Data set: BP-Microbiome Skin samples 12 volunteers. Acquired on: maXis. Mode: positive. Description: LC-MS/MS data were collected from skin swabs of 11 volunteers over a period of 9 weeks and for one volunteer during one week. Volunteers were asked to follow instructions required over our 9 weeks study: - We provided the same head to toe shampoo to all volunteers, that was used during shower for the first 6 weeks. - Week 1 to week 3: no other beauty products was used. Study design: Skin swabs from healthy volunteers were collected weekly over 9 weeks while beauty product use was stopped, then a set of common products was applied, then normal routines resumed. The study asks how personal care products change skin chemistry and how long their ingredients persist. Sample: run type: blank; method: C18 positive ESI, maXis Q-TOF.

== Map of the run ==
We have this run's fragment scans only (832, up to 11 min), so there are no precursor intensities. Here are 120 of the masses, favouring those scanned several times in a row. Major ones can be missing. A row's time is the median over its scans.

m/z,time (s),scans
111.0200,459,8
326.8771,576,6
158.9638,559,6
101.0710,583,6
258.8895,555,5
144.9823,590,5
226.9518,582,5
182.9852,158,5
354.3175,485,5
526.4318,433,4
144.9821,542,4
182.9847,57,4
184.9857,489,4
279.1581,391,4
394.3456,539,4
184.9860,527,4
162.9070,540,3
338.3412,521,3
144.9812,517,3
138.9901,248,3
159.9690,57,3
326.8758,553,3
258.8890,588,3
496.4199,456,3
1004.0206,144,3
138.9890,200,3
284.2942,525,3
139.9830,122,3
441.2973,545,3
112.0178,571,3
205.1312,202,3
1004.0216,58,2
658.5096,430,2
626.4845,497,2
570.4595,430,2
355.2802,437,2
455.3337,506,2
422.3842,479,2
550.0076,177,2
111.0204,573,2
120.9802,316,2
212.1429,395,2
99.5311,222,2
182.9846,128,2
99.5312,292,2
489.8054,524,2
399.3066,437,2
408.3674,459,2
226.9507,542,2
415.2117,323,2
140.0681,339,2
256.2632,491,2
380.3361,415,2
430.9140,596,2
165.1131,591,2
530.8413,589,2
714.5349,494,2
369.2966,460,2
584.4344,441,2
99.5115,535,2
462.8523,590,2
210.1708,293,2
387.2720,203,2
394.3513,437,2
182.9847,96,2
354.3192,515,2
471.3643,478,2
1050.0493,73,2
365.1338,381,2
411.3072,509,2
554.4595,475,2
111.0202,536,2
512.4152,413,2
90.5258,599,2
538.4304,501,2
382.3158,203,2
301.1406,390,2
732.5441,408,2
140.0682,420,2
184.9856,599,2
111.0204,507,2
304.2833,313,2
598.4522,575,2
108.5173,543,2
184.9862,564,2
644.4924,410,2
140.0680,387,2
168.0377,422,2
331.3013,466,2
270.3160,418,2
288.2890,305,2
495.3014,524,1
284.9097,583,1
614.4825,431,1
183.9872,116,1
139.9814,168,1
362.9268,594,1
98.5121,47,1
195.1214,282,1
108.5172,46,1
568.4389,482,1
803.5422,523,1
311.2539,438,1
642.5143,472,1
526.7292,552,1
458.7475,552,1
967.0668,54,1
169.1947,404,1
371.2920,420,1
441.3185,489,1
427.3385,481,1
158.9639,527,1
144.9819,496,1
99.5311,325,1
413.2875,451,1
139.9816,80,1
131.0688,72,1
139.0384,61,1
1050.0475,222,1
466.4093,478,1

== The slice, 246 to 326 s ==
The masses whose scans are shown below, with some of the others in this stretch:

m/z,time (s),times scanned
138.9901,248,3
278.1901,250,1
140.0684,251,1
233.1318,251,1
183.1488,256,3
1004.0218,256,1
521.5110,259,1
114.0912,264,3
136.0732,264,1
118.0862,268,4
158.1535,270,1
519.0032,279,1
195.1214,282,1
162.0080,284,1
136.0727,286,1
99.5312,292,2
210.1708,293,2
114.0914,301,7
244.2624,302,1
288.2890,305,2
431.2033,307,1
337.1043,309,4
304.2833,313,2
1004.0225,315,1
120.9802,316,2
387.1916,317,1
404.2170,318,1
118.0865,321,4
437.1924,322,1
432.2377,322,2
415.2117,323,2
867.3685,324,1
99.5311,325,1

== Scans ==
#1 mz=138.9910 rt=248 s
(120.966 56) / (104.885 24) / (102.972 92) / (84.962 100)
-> Likely inorganic or metal-containing ion. (p = 0.80)

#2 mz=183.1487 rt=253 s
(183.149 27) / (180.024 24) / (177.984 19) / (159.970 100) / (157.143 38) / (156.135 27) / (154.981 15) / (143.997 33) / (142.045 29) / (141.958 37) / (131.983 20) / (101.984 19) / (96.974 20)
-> Composition C10H19N2O+; not identified further. A better scan would help confirm this. Some main peaks are unassigned, so the spectrum may be mixed.

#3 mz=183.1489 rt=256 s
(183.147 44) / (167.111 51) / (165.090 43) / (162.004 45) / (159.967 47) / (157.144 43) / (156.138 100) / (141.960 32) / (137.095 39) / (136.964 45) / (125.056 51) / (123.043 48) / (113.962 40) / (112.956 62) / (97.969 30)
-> Composition C10H19N2O+; not identified further. A better scan would help confirm this. Some main peaks are unassigned, so the spectrum may be mixed.

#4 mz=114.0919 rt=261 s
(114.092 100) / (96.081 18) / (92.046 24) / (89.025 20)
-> Best ion formula, uncertain: C6H12NO+.

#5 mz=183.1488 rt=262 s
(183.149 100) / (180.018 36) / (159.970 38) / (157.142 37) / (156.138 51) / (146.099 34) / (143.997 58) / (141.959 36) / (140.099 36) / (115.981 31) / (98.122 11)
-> Composition C10H19N2O+; not identified further. A better scan would help confirm this. Some main peaks are unassigned, so the spectrum may be mixed.

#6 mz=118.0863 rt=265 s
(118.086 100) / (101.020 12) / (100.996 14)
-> Best ion formula, uncertain: C5H12NO2+. A better scan would help confirm this.

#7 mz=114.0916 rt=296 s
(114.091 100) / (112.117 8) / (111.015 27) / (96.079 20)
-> Composition C6H12NO+; not identified further. A better scan would help confirm this.

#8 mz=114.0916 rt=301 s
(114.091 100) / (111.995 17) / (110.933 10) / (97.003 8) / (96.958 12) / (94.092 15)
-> Best ion formula, uncertain: C6H12NO+.

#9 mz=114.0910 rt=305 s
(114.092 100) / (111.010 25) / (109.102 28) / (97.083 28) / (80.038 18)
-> Best ion formula, uncertain: C6H12NO+.

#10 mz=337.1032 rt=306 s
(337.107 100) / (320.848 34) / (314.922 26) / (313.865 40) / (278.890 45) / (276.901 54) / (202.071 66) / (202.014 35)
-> Best ion formula, uncertain: C18H18NaO5+. Another ion of the same compound would help confirm this. Some main peaks are unassigned, so the spectrum may be mixed.

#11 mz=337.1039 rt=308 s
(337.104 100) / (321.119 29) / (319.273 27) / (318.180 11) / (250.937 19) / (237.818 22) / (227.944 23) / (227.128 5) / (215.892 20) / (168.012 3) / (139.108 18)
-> Best ion formula, uncertain: C18H18NaO5+. Another ion of the same compound would help confirm this. Some main peaks are unassigned, so the spectrum may be mixed.

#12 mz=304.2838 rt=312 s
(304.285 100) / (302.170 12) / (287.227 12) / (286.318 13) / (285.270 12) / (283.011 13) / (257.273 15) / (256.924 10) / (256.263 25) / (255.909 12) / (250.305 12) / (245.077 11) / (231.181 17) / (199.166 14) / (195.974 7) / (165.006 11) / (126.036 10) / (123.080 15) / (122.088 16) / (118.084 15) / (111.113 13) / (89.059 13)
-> Best ion formula, uncertain: C17H38NO3+. A better scan would help confirm this.

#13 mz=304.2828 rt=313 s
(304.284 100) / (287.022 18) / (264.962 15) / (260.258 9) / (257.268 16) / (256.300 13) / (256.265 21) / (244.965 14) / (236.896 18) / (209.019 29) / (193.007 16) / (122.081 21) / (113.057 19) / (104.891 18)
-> Best ion formula, uncertain: C17H38NO3+. A better scan would help confirm this.

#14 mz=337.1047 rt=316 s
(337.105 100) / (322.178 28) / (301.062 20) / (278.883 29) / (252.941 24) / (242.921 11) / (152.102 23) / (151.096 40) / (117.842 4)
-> Best ion formula, uncertain: C18H18NaO5+. Another ion of the same compound would help confirm this.

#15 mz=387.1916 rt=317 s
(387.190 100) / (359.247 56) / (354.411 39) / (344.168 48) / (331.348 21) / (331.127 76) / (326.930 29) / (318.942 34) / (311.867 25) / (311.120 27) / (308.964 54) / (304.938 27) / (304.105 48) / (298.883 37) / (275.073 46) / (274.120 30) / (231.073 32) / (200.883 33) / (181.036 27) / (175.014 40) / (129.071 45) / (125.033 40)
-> Best ion formula, uncertain: C21H27N2O5+. A better scan would help confirm this. Some main peaks are unassigned, so the spectrum may be mixed.

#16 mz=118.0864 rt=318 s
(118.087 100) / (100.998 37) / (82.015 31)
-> Best ion formula, uncertain: C5H12NO2+.

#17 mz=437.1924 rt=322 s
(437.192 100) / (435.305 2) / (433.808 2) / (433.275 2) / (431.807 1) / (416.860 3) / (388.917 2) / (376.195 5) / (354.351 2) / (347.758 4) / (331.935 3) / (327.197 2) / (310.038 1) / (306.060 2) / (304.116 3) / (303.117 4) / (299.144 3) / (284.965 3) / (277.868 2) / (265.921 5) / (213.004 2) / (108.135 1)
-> Best ion formula, uncertain: C24H30NaO6+. Another ion of the same compound would help confirm this.

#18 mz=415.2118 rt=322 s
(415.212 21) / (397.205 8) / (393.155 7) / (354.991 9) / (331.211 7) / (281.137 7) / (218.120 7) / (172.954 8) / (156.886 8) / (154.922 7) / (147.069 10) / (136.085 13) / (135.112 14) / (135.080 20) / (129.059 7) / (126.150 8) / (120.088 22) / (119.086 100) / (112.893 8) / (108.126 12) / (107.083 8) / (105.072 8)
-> C24H31O6+; most likely C24H30O6 as [M+H]+. No structure assigned. (p = 0.79).
Assigned peaks: m/z 119.086 C9H11+; m/z 135.080 C9H11O+; m/z 281.137 C15H21O5+; m/z 415.212 C24H31O6+ (precursor)

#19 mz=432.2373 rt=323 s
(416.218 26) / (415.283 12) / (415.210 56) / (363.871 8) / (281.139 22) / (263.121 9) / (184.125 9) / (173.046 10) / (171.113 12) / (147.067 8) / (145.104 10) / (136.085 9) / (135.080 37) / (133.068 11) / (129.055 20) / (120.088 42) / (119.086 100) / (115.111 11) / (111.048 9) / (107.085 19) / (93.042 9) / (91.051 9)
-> Comes out with scan 18, and the two masses fit one molecule, C24H30O6, as [M+H]+ there and [M+NH4]+ here. That would make the ion C24H34NO6+.
Assigned peaks: m/z 107.085 C8H11+; m/z 115.111 C7H15O+; m/z 119.086 C9H11+; m/z 129.055 C6H9O3+; m/z 135.080 C9H11O+; m/z 173.046 C7H9O5+; m/z 281.139 C15H21O5+; m/z 415.210 C24H31O6+ loss of NH3

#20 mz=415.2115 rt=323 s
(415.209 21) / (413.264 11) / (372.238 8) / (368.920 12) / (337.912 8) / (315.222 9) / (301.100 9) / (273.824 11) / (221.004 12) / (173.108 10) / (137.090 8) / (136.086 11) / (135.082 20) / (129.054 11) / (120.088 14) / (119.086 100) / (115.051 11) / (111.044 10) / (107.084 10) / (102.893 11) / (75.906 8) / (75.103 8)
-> C22H32NaO6+; most likely C22H32O6 as [M+Na]+. No structure assigned. (p = 0.80).
Possible structures for C22H32O6 [M+Na]+ (probability): 35% CC(=O)OCC(=CC(=O)O)CCC1C(C=O)=CC(O)C2C(C)(C)CCCC12C; 65% other
Assigned peaks: m/z 111.044 C6H7O2+; m/z 119.086 C9H11+; m/z 129.054 C6H9O3+; m/z 221.004 C8H6NaO6+; m/z 415.209 C22H32NaO6+ (precursor)

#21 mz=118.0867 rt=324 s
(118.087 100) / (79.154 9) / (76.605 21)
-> Best ion formula, uncertain: C5H12NO2+. A better scan would help confirm this.

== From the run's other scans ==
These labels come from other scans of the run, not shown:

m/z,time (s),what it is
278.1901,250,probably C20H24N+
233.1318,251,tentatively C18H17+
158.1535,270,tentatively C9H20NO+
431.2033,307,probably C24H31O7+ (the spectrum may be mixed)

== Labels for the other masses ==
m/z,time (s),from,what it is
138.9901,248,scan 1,probably an inorganic or metal-containing ion
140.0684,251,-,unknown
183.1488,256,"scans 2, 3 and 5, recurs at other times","probably C10H19N2O+ (the spectrum may be mixed) (perhaps background, or a peak's tail)"
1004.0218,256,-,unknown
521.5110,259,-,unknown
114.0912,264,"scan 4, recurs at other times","tentatively C6H12NO+ (perhaps background, or a peak's tail)"
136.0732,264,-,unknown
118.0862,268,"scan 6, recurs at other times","tentatively C5H12NO2+ (perhaps background, or a peak's tail)"
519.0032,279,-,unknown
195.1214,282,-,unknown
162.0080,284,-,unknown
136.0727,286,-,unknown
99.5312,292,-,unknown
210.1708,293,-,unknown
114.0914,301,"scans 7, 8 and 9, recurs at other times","probably C6H12NO+ (perhaps background, or a peak's tail)"
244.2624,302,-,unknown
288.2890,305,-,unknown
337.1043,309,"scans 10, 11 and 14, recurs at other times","tentatively C18H18NaO5+ (the spectrum may be mixed) (perhaps background, or a peak's tail)"
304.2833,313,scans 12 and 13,tentatively C17H38NO3+
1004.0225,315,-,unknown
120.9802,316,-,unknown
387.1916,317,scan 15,tentatively C21H27N2O5+ (the spectrum may be mixed)
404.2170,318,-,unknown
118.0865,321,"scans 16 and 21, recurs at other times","tentatively C5H12NO2+ (perhaps background, or a peak's tail)"
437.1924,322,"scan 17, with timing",probably [M+Na]+ of the molecule that gives 415.2117 (C24H30O6)
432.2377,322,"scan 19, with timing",probably [M+NH4]+ of the molecule that gives 415.2117 (C24H30O6)
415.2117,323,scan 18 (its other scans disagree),probably C24H30O6 [M+H]+
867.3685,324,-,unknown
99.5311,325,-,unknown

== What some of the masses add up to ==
- At 323 s, 3 masses probably come from one molecule, C24H30O6: 415.2117 [M+H]+, 437.1924 [M+Na]+ and 432.2377 [M+NH4]+.